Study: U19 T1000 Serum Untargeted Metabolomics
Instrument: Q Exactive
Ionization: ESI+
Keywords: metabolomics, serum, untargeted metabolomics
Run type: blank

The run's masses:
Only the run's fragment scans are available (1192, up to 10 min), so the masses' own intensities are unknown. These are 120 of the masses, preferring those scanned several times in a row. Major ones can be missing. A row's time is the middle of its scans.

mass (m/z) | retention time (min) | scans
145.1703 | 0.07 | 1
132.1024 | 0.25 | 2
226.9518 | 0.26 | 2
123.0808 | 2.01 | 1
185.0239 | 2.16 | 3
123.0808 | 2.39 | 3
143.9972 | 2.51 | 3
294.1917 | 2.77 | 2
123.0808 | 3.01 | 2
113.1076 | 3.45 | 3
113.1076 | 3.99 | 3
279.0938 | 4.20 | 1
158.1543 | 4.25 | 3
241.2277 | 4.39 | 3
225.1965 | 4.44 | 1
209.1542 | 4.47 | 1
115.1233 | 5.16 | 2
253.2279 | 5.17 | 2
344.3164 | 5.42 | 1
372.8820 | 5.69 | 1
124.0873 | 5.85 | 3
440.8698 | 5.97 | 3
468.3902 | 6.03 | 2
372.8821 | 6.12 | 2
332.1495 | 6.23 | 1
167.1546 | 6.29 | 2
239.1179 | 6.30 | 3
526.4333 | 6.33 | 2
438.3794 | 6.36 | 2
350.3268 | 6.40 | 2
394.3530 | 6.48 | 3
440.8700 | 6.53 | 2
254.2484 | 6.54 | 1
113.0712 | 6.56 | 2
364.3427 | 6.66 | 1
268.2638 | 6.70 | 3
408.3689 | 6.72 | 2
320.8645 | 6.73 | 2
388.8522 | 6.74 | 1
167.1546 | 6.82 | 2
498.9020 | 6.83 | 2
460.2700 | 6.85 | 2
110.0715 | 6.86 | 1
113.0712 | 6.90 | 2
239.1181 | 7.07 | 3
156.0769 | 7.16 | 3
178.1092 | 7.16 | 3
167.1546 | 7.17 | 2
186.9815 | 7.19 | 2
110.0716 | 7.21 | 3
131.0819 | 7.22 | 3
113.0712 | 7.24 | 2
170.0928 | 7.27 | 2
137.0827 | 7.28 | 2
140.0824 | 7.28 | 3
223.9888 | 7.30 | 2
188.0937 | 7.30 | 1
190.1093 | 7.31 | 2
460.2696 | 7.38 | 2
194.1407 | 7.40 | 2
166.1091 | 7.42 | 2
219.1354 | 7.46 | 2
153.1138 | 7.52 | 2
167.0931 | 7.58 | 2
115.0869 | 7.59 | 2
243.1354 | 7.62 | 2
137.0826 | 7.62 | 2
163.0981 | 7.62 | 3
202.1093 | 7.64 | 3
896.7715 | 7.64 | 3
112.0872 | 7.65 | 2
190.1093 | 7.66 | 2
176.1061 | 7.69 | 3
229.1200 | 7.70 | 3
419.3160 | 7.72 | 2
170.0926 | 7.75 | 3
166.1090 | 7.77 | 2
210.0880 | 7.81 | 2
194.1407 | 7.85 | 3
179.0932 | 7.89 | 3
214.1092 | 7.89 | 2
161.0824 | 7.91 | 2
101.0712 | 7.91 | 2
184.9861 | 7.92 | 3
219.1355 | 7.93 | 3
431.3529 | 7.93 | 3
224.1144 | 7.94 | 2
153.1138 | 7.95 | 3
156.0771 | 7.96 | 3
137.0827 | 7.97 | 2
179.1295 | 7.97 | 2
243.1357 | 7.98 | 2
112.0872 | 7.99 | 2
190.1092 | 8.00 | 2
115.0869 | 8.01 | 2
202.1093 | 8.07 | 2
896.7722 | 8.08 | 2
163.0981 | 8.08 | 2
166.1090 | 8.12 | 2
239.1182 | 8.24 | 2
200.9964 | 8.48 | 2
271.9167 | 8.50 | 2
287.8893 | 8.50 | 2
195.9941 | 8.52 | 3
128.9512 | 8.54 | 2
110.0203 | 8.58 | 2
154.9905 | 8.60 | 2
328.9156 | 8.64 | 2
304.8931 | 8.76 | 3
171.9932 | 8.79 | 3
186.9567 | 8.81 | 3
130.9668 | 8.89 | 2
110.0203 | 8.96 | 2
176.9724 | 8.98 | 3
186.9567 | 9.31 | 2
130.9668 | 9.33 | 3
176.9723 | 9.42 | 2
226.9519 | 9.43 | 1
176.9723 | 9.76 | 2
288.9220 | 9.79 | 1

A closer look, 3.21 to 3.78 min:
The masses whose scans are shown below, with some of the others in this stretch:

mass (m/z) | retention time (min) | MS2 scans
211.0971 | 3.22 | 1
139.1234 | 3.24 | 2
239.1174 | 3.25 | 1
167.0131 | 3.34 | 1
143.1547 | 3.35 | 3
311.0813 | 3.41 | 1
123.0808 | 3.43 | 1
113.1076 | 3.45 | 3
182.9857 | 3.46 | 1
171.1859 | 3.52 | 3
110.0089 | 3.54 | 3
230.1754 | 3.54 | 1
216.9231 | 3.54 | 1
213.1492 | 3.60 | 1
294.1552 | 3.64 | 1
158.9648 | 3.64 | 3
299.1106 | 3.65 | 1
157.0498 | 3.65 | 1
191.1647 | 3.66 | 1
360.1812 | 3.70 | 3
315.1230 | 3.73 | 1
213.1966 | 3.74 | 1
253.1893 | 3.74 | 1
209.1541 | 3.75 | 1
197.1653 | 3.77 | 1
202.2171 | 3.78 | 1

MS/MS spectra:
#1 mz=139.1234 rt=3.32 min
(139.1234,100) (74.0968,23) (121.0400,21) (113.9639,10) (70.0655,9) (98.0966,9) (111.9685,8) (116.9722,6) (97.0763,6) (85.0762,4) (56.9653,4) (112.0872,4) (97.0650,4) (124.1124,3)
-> Tentative composition C8H15N2+. The call may need more than this one scan.

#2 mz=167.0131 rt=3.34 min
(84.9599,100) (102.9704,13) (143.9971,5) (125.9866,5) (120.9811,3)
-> Reads as inorganic or metal-containing ion. Estimated probability 0.80.

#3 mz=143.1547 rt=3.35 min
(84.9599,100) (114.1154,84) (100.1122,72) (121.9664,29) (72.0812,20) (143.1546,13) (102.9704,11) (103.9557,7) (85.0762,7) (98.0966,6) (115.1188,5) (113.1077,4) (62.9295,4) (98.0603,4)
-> Likely formula C8H18N2 ([M+H]+, ion C8H19N2+). Estimated probability 0.75.
Annotated peaks: 72.0812: C4H10N+ (loss of C4H9N); 85.0762: C4H9N2+ (loss of C4H10); 98.0966: C6H12N+ (loss of C2H7N); 100.1122: C6H14N+ (loss of C2H5N); 113.1077: C6H13N2+ (loss of C2H6); 143.1546: C8H19N2+ precursor

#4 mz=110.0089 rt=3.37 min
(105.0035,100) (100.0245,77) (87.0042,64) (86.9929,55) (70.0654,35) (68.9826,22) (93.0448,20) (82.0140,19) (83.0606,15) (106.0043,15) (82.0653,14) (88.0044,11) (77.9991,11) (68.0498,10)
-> Reads as magnesium adduct ion (MgC3H4NO2+). Estimated probability 0.78.

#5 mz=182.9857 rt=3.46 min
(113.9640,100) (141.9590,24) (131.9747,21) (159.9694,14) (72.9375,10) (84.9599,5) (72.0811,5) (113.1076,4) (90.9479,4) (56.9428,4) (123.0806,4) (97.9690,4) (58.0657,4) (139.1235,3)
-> Reads as inorganic or metal-containing ion. Estimated probability 0.80.

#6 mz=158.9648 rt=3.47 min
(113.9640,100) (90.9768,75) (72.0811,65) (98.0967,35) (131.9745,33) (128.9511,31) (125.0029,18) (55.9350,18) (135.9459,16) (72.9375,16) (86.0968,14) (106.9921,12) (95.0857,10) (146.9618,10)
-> Reads as salt cluster ion. Estimated probability 0.80.

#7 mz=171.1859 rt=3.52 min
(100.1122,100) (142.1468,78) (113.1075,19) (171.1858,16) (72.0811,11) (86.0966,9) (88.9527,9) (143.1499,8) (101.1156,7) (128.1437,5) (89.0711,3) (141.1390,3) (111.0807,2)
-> Likely formula C10H22N2 ([M+H]+, ion C10H23N2+). Estimated probability 0.89.
Annotated peaks: 72.0811: C4H10N+ (loss of C6H13N); 86.0966: C5H12N+ (loss of C5H11N); 100.1122: C6H14N+ (loss of C4H9N); 113.1075: C6H13N2+ (loss of C4H10); 128.1437: C8H18N+ (loss of C2H5N); 171.1858: C10H23N2+ precursor
Structure candidates for C10H22N2 [M+H]+, most likely first: N,N,N',N'-tetraethylethene-1,2-diamine, CCN(C=CN(CC)CC)CC, p=0.17; not listed, p=0.83

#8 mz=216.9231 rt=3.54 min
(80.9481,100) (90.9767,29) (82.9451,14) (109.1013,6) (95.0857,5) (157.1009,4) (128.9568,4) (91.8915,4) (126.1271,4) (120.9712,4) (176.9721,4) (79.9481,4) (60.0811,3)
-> Reads as salt cluster ion (C2O2ClF3Na3+). Estimated probability 0.97.

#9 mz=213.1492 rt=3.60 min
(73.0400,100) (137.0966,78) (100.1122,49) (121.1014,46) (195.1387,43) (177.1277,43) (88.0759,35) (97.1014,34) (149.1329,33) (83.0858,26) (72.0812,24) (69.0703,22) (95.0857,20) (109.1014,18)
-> Losses from the precursor: H2O to 195.1387, 2 H2O to 177.1277, CH2O2 + H2O to 149.1329. By mass alone: 149.1329 C11H17+, 137.0966 C9H13O+, 121.1014 C9H13+, 109.1014 C8H13+, 97.1014 C7H13+, 95.0857 C7H11+, 83.0858 C6H11+, 69.0703 C5H9+. No confident formula. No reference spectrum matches.

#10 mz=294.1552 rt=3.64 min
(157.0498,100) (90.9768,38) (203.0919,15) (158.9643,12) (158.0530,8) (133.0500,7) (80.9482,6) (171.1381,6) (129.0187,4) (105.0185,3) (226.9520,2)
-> [M+NH4]+ of C12H20O7, probably Triethyl citrate, CCOC(=O)CC(O)(CC(=O)OCC)C(=O)OCC. Estimated probability 0.89.
Annotated peaks: 129.0187: C5H5O4+; 133.0500: C5H9O4+; 157.0498: C7H9O4+; 171.1381: C10H19O2+; 203.0919: C9H15O5+ (loss of C3H9NO2)
Structure candidates for C12H20O7 [M+NH4]+, most likely first: Triethyl citrate, CCOC(=O)CC(O)(CC(=O)OCC)C(=O)OCC, p=0.89; not listed, p=0.11

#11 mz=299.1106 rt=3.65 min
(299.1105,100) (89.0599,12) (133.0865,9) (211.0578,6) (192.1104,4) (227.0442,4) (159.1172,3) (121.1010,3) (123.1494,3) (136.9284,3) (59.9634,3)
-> Comes out with scan 10, and together they fit one molecule, C12H20O7, as [M+NH4]+ there and [M+Na]+ here. The ion is then C12H20NaO7+.
Annotated peaks: 89.0599: C4H9O2+; 121.1010: C9H13+; 133.0865: C6H13O3+; 211.0578: C8H12NaO5+ (loss of C4H8O2); 299.1105: C12H20NaO7+ precursor
Structure candidates for C12H20O7 [M+Na]+, most likely first: CCCCCCCOC(=O)OC1OC(=O)C(O)C1O, p=0.13; not listed, p=0.87

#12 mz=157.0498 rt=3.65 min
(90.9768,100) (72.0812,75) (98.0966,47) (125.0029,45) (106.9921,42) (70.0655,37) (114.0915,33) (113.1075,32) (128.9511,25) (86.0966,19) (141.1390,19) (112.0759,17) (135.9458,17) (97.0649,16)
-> By mass alone: 97.0649 C6H9O+. No confident formula. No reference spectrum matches.

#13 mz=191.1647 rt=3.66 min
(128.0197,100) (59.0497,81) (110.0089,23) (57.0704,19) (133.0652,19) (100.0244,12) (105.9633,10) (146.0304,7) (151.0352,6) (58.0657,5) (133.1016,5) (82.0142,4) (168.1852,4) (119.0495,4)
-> Likely formula C10H22O3 ([M+H]+, ion C10H23O3+). Some main peaks are unassigned, so the spectrum may be mixed.

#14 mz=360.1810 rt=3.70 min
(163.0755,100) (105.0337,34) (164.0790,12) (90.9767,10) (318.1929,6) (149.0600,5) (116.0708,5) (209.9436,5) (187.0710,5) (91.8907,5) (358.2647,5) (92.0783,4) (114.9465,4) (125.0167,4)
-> Likely formula C20H22O5 ([M+NH4]+, ion C20H26NO5+). This scan alone may not settle the call. Estimated probability 0.84.
Annotated peaks: 105.0337: C7H5O+; 149.0600: C9H9O2+; 163.0755: C10H11O2+
Structure candidates for C20H22O5 [M+NH4]+, most likely first: Di(propylene glycol) dibenzoate, CC(COCC(C)OC(=O)c1ccccc1)OC(=O)c1ccccc1, p=0.25; 2-(2-benzoyloxypropoxy)propyl benzoate, CC(COC(=O)c1ccccc1)OCC(C)OC(=O)c1ccccc1, p=0.11; 3-(3-benzoyloxypropoxy)propyl benzoate, O=C(OCCCOCCCOC(=O)c1ccccc1)c1ccccc1, p=0.08; 2-(1-benzoyloxypropan-2-yloxy)propyl benzoate, CC(COC(=O)c1ccccc1)OC(C)COC(=O)c1ccccc1, p=0.04; not listed, p=0.52

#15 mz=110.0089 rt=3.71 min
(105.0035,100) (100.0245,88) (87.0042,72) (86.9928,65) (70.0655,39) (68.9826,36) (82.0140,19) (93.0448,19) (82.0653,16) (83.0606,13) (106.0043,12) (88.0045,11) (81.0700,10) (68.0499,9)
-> Reads as magnesium adduct ion (MgC3H4NO2+). Estimated probability 0.96.

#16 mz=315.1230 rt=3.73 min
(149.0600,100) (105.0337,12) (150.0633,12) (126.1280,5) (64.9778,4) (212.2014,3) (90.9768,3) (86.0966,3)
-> Tentative composition C18H19O5+. This ion alone may not settle the call. Estimated probability 0.63.
Annotated peaks: 105.0337: C7H5O+; 149.0600: C9H9O2+

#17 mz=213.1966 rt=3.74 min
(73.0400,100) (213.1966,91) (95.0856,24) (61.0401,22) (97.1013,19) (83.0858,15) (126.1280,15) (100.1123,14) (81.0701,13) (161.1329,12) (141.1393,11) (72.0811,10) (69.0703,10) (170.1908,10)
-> Likely formula C12H24N2O ([M+H]+, ion C12H25N2O+). Estimated probability 0.82.
Annotated peaks: 69.0703: C5H9+; 72.0811: C4H10N+; 73.0400: C2H5N2O+; 81.0701: C6H9+; 83.0858: C6H11+; 95.0856: C7H11+; 97.1013: C7H13+; 100.1123: C6H14N+; 126.1280: C8H16N+ (loss of C4H9NO); 141.1393: C8H17N2+ (loss of C4H8O); 170.1908: C11H24N+ (loss of HNCO); 213.1966: C12H25N2O+ precursor

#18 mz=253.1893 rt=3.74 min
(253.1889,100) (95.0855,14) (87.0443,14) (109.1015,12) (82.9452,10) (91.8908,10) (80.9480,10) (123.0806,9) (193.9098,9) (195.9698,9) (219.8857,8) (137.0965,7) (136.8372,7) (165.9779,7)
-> Composition C12H26N2NaO2+; not identified further. This ion alone may not settle the call.

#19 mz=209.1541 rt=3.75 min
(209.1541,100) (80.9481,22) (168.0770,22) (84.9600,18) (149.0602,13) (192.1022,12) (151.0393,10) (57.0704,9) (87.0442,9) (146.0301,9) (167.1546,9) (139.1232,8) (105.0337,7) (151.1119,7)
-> Tentative composition C13H21O2+. This scan alone may not settle the call.

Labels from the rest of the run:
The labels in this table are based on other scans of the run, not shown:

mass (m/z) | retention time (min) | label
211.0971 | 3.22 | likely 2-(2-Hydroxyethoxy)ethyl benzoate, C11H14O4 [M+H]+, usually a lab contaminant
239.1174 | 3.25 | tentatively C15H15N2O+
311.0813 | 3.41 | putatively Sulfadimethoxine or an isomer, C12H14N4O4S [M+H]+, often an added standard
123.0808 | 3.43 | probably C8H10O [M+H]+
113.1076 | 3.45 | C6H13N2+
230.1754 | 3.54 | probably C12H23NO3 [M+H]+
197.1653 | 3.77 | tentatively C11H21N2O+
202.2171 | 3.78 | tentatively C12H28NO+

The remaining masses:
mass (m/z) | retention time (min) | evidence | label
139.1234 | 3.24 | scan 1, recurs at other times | tentatively C8H15N2+ (perhaps background, or a peak's tail)
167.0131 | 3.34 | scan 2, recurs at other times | probably an inorganic or metal-containing ion (perhaps background, or a peak's tail)
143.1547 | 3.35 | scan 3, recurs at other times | probably C8H18N2 [M+H]+ (perhaps background, or a peak's tail)
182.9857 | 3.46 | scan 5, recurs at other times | probably an inorganic or metal-containing ion (perhaps background, or a peak's tail)
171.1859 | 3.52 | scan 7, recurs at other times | probably C10H22N2 [M+H]+ (perhaps background, or a peak's tail)
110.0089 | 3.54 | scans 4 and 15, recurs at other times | probably a magnesium adduct ion (perhaps background, or a peak's tail)
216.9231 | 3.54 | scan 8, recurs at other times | probably a salt cluster ion (perhaps background, or a peak's tail)
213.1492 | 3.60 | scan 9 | unknown
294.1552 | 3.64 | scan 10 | likely Triethyl citrate, C12H20O7 [M+NH4]+, usually a lab contaminant
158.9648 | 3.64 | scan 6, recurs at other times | probably a salt cluster ion (perhaps background, or a peak's tail)
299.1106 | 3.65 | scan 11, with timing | probably [M+Na]+ of the molecule that gives 294.1552 (likely Triethyl citrate), usually a lab contaminant
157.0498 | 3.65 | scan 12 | unknown
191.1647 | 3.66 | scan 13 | probably C10H22O3 [M+H]+ (the spectrum may be mixed)
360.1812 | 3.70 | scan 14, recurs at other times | probably C20H22O5 [M+NH4]+ (perhaps background, or a peak's tail)
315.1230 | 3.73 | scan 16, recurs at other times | tentatively C18H19O5+ (perhaps background, or a peak's tail)
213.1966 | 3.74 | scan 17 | probably C12H24N2O [M+H]+
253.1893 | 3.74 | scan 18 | probably C12H26N2NaO2+
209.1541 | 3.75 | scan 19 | tentatively C13H21O2+

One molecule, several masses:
- At 3.64 min, 2 masses probably come from one molecule, likely Triethyl citrate (C12H20O7), usually a lab contaminant: 294.1552 [M+NH4]+ and 299.1106 [M+Na]+.